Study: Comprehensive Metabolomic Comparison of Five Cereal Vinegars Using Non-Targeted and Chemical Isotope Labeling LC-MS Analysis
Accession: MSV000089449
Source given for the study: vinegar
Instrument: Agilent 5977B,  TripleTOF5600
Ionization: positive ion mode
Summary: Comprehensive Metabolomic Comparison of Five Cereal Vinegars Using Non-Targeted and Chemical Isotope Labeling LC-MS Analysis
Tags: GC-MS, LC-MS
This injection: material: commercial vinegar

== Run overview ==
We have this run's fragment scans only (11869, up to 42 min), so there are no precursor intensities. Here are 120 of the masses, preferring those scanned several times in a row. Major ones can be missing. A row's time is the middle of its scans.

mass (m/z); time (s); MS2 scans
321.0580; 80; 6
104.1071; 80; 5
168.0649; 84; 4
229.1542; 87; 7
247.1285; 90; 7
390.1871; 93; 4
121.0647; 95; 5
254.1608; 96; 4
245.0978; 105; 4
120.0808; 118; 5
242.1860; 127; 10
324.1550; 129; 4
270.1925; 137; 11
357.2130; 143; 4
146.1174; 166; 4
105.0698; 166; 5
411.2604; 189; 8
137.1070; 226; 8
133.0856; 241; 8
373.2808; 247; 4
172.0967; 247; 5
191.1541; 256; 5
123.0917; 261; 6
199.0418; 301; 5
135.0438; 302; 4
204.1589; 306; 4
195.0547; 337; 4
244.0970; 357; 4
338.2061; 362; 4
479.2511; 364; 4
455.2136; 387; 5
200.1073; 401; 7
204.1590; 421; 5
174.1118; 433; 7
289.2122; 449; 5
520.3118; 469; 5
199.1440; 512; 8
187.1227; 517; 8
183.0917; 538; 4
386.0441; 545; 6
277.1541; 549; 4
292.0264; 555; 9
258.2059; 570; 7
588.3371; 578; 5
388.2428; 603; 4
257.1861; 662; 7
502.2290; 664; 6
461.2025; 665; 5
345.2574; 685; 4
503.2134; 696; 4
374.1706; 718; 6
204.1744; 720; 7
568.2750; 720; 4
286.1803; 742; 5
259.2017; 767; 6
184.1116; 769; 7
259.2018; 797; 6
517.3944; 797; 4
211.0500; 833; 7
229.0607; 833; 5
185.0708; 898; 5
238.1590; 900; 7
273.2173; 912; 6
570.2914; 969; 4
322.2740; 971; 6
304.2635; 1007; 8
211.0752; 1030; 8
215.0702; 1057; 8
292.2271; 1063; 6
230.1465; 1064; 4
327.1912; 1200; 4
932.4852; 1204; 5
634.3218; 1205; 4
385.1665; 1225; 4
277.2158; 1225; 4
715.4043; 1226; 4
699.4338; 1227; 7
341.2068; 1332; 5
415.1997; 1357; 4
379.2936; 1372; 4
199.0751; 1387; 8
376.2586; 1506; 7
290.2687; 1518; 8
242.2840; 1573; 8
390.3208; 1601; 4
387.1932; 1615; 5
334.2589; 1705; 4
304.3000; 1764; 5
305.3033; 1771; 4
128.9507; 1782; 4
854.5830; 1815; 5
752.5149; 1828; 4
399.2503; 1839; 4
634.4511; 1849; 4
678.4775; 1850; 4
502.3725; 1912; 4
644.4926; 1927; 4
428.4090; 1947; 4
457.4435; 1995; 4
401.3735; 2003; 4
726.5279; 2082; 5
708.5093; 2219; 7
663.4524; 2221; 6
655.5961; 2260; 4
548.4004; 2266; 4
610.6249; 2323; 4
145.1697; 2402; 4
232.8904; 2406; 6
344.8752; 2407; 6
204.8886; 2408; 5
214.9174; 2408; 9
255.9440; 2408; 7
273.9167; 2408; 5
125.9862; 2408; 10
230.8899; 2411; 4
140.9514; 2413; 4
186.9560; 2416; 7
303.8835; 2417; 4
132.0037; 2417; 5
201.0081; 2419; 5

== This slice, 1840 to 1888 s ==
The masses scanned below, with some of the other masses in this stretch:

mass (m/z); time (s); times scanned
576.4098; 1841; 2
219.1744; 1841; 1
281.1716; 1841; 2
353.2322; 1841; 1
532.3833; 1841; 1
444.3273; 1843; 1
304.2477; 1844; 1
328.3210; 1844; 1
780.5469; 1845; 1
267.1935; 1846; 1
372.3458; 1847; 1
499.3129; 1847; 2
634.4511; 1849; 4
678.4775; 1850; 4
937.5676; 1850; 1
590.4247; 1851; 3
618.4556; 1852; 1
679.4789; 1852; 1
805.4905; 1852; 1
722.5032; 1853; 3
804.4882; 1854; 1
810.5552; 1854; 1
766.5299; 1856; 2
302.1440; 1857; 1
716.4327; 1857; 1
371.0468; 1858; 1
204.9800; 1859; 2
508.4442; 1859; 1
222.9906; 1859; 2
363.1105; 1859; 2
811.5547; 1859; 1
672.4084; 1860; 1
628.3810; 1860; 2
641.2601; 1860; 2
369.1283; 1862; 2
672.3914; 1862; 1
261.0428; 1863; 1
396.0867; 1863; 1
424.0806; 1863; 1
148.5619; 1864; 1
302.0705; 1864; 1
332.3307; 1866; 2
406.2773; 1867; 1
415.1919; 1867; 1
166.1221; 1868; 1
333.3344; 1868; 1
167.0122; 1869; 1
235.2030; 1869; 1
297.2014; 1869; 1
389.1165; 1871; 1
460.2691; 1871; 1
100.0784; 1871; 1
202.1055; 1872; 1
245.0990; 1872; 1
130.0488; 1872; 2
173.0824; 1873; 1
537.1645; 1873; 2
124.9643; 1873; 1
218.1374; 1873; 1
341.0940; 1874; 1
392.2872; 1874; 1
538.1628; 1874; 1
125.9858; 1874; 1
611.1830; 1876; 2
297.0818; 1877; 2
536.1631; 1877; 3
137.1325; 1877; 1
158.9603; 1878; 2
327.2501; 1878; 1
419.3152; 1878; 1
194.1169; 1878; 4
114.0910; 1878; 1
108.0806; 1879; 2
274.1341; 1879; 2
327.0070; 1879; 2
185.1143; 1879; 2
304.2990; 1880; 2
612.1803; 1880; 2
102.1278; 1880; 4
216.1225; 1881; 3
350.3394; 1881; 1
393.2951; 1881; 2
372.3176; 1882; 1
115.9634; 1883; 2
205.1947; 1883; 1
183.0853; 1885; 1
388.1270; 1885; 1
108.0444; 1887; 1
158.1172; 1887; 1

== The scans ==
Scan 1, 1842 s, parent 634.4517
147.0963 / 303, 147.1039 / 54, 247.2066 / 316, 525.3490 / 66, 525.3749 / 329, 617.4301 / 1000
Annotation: C33H64NO10+; most likely C33H60O10 as [M+NH4]+. No structure assigned. A better scan would help confirm this.
Annotated peaks:
  617.4301 C33H61O10+
  525.3749 C30H53O7+
  247.2066 C17H27O+

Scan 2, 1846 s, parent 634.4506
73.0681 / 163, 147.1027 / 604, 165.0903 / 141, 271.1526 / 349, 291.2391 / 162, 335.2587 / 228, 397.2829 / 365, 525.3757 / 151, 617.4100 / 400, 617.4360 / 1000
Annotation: Ion formula C33H64NO10+; adduct and structure open.
Annotated peaks:
  525.3757 C30H53O7+
  335.2587 C21H35O3+
  271.1526 C14H23O5+
  165.0903 C10H13O2+
  147.1027 C7H15O3+

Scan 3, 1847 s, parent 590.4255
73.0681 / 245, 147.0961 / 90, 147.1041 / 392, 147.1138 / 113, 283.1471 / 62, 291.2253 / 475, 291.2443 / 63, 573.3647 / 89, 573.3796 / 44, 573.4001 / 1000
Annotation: Ion formula probably C31H60NO9+. A better scan would help confirm this.
Annotated peaks:
  573.4001 C31H57O9+
  283.1471 C22H19+

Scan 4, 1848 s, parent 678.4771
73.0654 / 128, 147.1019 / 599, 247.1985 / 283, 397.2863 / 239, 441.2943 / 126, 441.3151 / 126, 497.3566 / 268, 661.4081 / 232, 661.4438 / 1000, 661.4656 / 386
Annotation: Ion formula C33H69NNaO11+; adduct and structure open. This ion alone may not settle the call.

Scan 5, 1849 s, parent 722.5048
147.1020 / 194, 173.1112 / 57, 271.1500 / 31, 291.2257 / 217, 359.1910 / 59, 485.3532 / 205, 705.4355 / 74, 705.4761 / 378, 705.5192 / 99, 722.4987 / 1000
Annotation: Mass differences fit NH3 to 705.4761. Candidate ion formulas, none certain: C43H68N3O6+ 0.09.

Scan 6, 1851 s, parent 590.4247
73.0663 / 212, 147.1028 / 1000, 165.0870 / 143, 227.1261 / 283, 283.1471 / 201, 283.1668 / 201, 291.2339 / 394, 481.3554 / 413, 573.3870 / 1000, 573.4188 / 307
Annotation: Ion formula probably C31H60NO9+. A better scan would help confirm this.

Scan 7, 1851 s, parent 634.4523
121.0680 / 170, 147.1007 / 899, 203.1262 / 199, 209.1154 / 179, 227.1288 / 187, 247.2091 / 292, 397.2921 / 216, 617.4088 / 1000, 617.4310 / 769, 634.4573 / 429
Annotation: C33H64NO10+; most likely C33H60O10 as [M+NH4]+. No structure assigned. A better scan would help confirm this.
Annotated peaks:
  634.4573 C33H64NO10+ precursor
  617.4310 C33H61O10+
  397.2921 C23H41O5+
  227.1288 C12H19O4+
  147.1007 C7H15O3+

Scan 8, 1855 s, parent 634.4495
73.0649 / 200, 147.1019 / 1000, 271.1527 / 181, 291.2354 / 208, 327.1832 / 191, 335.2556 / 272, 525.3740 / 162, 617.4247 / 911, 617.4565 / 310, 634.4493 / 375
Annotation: C33H64NO10+; most likely C33H60O10 as [M+NH4]+. No structure assigned.
Annotated peaks:
  634.4493 C33H64NO10+ precursor
  617.4247 C33H61O10+
  271.1527 C14H23O5+
  147.1019 C7H15O3+
  73.0649 C4H9O+

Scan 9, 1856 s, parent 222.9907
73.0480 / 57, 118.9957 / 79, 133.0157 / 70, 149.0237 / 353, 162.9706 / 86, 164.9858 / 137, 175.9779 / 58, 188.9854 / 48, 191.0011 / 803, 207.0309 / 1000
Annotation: Likely siloxane background ion.

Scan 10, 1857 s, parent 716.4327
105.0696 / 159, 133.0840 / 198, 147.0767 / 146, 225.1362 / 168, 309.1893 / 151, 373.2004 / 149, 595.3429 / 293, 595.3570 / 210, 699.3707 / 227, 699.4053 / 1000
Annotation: Mass differences fit NH3 to 699.4053. By mass alone: 105.0696 C8H9+. Candidate ion formulas, none certain: C35H62N3O12+ 0.28.

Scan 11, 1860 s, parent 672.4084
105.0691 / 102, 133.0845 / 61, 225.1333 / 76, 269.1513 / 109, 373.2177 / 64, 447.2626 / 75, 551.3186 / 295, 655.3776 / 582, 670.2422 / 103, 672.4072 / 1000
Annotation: Ion formula probably C33H63KNO10+. This ion alone may not settle the call.
Annotated peaks:
  672.4072 C33H63KNO10+ precursor
  655.3776 C33H60KO10+
  551.3186 C25H52KO10+
  447.2626 C22H39O9+
  269.1513 C13H26KO3+
  225.1333 C9H21O6+
  105.0691 C8H9+

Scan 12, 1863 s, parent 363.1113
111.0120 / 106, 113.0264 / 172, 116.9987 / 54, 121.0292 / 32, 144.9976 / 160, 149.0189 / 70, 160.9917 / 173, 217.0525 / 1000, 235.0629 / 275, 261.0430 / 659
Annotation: Likely metal adduct ion.

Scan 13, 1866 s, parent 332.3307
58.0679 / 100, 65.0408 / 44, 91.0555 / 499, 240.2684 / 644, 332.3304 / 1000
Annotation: Likely Benzyl-dimethyl-tetradecylammonium, CCCCCCCCCCCCCC[N+](C)(C)Cc1ccccc1 or a close isomer (C23H42N, [M]+). Likely class: Benzene and substituted derivatives.
Annotated peaks:
  332.3304 C23H42N+ precursor
  240.2684 C16H34N+
  91.0555 C7H7+

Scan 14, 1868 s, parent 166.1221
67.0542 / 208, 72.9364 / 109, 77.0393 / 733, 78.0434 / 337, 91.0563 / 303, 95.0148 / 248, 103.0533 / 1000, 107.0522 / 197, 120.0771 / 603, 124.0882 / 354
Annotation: Ion formula C10H16NO+; adduct and structure open.
Annotated peaks:
  103.0533 C8H7+
  77.0393 C6H5+
  67.0542 C5H7+

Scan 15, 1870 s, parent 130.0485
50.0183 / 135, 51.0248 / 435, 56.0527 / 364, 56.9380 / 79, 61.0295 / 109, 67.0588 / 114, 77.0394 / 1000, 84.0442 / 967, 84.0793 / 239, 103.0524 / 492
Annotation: Ion formula C5H8NO3+; adduct and structure open.

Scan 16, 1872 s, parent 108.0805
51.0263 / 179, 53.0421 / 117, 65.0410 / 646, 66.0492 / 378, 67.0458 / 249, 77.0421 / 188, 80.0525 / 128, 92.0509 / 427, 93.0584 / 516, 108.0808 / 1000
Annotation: Ion formula C7H10N+; adduct and structure open. A better scan would help confirm this.

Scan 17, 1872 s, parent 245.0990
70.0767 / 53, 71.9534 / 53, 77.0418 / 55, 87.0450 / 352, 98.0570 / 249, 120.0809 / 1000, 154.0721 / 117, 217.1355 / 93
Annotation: By mass alone: 87.0450 C4H7O2+.

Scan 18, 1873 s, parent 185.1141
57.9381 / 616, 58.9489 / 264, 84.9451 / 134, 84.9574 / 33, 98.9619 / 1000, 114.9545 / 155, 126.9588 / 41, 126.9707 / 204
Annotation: Likely inorganic or metal-containing ion.

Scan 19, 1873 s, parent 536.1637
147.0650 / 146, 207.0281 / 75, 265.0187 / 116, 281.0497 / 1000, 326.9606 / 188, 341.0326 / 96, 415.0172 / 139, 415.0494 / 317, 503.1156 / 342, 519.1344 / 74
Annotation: Likely siloxane background ion.

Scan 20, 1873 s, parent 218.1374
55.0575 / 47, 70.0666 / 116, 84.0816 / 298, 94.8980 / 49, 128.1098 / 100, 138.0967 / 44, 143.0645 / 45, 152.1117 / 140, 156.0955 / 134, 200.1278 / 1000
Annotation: Ion formula probably C10H20NO4+. The call may need more than this one scan.
Annotated peaks:
  200.1278 C10H18NO3+
  84.0816 C5H10N+

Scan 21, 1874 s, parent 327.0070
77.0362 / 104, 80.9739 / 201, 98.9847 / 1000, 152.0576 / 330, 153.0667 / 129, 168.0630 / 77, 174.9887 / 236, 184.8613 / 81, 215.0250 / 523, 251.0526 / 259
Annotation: Ion formula probably C9H19Cl3O4P+. A better scan would help confirm this.

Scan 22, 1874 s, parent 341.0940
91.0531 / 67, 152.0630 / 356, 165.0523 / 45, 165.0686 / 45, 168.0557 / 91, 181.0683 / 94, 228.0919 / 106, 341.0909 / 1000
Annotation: C19H18O4P+; most likely C19H17O4P as [M+H]+. No structure assigned.
Annotated peaks:
  341.0909 C19H18O4P+ precursor
  91.0531 C7H7+
Ranked candidates for C19H17O4P [M+H]+:
  (4-methylphenyl) diphenyl phosphate, Cc1ccc(OP(=O)(Oc2ccccc2)Oc2ccccc2)cc1 0.43
  Diphenylcresyl phosphate, Cc1ccccc1OP(=O)(Oc1ccccc1)Oc1ccccc1 0.23
  (2-benzylphenyl) phenyl hydrogen phosphate, O=P(O)(Oc1ccccc1)Oc1ccccc1Cc1ccccc1 0.04
  other 0.30

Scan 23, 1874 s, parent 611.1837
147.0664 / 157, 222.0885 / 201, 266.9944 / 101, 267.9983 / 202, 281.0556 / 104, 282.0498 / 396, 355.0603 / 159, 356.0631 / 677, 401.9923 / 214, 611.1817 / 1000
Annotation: Likely siloxane background ion. A better scan would help confirm this.

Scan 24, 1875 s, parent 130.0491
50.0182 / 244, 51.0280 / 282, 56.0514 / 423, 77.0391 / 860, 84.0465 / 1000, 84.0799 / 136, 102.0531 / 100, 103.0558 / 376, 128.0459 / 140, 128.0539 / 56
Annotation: Ion formula C5H8NO3+; adduct and structure open.

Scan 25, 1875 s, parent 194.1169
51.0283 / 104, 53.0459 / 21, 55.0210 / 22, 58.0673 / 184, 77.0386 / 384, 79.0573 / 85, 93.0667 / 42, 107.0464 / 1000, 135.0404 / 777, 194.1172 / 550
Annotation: Ion formula probably C11H16NO2+. A better scan would help confirm this. Much of the strong signal is not assigned to this ion.

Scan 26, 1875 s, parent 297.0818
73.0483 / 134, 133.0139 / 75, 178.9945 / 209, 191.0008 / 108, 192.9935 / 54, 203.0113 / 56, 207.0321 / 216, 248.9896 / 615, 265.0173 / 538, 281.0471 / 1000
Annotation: Likely siloxane background ion.

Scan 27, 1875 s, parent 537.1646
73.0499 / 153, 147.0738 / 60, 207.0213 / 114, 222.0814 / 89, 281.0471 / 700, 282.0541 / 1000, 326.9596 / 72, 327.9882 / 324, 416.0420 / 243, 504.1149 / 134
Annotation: Likely siloxane background ion. A better scan would help confirm this.

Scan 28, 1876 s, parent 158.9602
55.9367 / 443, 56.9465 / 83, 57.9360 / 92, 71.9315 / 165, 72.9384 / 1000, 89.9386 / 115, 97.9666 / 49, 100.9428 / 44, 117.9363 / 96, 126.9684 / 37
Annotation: Likely inorganic or metal-containing ion.

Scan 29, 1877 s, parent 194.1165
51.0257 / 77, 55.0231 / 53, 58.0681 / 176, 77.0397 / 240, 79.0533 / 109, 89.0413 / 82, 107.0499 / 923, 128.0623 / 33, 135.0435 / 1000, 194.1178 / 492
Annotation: Ion formula C11H16NO2+; adduct and structure open.
Annotated peaks:
  194.1178 C11H16NO2+ precursor
  135.0435 C8H7O2+
  107.0499 C7H7O+
  79.0533 C6H7+
  77.0397 C6H5+
Ranked candidates for C11H16NO2 [M]+:
  (4-carboxyphenyl)methyl-trimethylazanium, C[N+](C)(C)Cc1ccc(C(=O)O)cc1 0.19
  C[N+](C)(C)CC(=O)c1ccc(O)cc1 (in silico) 0.05
  other 0.76

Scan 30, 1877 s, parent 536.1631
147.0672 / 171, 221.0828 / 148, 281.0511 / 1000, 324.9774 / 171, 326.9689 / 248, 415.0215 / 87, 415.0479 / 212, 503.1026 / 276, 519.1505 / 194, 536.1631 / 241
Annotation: Likely siloxane background ion.

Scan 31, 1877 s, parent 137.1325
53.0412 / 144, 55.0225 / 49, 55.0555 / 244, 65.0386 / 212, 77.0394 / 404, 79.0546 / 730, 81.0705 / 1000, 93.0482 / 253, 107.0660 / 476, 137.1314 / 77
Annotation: Ion formula C10H17+; adduct and structure open.
Annotated peaks:
  137.1314 C10H17+ precursor
  81.0705 C6H9+
  79.0546 C6H7+
  65.0386 C5H5+
  55.0555 C4H7+

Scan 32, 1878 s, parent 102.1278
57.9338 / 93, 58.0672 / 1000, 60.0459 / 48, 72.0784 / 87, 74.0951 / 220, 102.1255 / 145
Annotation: Ion formula probably C6H16N+. A better scan would help confirm this. Much of the strong signal is not assigned to this ion.

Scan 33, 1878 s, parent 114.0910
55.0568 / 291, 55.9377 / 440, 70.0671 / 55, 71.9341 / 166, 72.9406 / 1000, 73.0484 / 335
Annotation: Ion formula C6H12NO+; adduct and structure open. This ion alone may not settle the call. Much of the strong signal is not assigned to this ion.

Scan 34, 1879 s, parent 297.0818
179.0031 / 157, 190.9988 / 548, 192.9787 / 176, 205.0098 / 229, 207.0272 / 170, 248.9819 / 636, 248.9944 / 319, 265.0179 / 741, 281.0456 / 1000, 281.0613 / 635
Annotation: Likely siloxane background ion.

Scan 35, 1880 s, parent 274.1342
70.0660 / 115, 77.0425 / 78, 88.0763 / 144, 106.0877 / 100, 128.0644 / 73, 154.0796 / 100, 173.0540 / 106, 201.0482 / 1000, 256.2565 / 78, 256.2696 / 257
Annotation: By mass alone: 88.0763 C4H10NO+, 70.0660 C4H8N+.

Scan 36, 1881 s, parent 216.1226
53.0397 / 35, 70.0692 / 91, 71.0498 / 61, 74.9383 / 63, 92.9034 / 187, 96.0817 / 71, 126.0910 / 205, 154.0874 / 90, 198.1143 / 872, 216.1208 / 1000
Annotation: By mass alone: 154.0874 C8H12NO2+, 96.0817 C6H10N+.

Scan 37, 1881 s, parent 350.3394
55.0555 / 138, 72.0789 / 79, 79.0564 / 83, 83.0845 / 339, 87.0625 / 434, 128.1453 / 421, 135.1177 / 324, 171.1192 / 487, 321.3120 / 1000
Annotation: By mass alone: 135.1177 C10H15+, 83.0845 C6H11+, 55.0555 C4H7+.

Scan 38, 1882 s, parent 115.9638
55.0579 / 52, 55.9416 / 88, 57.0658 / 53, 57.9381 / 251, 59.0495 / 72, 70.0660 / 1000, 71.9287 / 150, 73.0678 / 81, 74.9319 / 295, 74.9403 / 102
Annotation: Not annotated.

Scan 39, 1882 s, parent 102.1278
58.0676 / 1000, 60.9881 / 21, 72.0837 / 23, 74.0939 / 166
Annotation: Ion formula C6H16N+; adduct and structure open. A better scan would help confirm this. Much of the strong signal is not assigned to this ion.

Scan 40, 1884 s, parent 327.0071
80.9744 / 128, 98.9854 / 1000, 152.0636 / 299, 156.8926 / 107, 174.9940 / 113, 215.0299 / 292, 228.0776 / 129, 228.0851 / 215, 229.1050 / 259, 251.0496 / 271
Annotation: Ion formula probably C9H19Cl3O4P+. A better scan would help confirm this.

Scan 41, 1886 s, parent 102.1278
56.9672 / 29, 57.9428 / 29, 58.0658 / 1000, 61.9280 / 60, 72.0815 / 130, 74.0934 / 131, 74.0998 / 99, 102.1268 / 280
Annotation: C6H16N+; most likely C6H15N as [M+H]+. No structure assigned. Likely class: Organonitrogen compounds.
Annotated peaks:
  102.1268 C6H16N+ precursor
  72.0815 C4H10N+
  58.0658 C3H8N+
Ranked candidates for C6H15N [M+H]+:
  Triethylamine, CCN(CC)CC 0.43
  other 0.57

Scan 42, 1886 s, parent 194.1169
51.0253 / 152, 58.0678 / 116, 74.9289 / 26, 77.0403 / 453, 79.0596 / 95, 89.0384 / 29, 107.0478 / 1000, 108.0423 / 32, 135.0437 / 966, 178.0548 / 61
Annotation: Ion formula C11H16NO2+; adduct and structure open. A better scan would help confirm this.

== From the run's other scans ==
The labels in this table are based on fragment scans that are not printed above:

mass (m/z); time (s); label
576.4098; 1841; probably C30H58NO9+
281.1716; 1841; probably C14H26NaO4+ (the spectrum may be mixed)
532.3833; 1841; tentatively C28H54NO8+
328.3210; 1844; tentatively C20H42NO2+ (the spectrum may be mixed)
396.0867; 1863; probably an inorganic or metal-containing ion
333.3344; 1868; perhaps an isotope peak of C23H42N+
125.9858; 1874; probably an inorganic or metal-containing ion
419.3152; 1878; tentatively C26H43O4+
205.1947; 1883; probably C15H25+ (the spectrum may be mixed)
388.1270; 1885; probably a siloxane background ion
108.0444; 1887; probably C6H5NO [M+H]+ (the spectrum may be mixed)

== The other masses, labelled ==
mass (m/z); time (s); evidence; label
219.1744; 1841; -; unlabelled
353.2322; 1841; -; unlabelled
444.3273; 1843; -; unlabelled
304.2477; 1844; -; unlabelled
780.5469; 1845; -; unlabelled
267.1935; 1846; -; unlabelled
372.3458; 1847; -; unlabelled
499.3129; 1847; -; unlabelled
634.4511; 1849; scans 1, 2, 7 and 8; probably C33H60O10 [M+NH4]+, in a PEG-type series, so probably a contaminant
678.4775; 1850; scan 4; probably C33H69NNaO11+, in a PEG-type series, so probably a contaminant
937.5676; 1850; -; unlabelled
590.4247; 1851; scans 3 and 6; tentatively C31H60NO9+, in a PEG-type series, so probably a contaminant
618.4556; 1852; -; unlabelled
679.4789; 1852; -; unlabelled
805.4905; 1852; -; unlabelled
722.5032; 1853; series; probably an ethoxylated polymer, one of a series 44.026 Da apart in neutral mass
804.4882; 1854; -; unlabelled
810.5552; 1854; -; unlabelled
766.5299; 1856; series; probably an ethoxylated polymer, one of a series 44.026 Da apart in neutral mass
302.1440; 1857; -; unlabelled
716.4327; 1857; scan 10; unlabelled
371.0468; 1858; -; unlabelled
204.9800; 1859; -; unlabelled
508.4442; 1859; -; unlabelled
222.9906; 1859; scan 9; probably a siloxane background ion
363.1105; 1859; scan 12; probably a metal adduct ion
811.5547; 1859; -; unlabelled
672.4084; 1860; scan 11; tentatively C33H63KNO10+
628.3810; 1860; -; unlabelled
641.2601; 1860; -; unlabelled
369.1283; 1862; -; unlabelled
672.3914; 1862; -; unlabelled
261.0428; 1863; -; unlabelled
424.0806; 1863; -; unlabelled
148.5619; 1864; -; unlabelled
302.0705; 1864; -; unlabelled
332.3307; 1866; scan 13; likely Benzyl-dimethyl-tetradecylammonium or an isomer, C23H42N [M]+, usually a lab contaminant
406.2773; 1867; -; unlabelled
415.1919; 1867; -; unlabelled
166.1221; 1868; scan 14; C10H16NO+
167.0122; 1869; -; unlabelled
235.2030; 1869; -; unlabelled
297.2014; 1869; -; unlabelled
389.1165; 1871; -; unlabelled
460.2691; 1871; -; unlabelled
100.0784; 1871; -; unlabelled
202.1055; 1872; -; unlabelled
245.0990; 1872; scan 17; unlabelled
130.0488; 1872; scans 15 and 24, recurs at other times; probably C5H8NO3+ (perhaps background, or a peak's tail)
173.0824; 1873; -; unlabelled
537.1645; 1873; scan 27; probably a siloxane background ion
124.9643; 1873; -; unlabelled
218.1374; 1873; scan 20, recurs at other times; tentatively C10H20NO4+ (perhaps background, or a peak's tail)
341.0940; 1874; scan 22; probably C19H17O4P [M+H]+
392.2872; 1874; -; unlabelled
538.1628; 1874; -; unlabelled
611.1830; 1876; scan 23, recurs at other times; probably a siloxane background ion (perhaps background, or a peak's tail)
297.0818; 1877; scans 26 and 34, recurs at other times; probably a siloxane background ion (perhaps background, or a peak's tail)
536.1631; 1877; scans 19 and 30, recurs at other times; probably a siloxane background ion (perhaps background, or a peak's tail)
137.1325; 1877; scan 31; C10H17+
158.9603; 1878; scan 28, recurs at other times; probably an inorganic or metal-containing ion (perhaps background, or a peak's tail)
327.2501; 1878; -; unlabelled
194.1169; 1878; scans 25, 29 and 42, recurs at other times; tentatively C11H16NO2+ (the spectrum may be mixed) (perhaps background, or a peak's tail)
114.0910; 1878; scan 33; probably C6H12NO+ (the spectrum may be mixed)
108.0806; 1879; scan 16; probably C7H10N+
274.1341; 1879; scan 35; unlabelled
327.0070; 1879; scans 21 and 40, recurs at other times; tentatively C9H19Cl3O4P+ (perhaps background, or a peak's tail)
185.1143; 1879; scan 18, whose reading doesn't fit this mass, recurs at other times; unlabelled (perhaps background, or a peak's tail)
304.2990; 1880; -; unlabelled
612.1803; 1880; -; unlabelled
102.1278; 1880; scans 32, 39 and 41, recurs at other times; probably C6H15N [M+H]+ (perhaps background, or a peak's tail)
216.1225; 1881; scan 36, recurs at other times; unlabelled (perhaps background, or a peak's tail)
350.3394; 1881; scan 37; unlabelled
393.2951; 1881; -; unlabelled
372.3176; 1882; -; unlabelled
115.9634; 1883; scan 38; unlabelled
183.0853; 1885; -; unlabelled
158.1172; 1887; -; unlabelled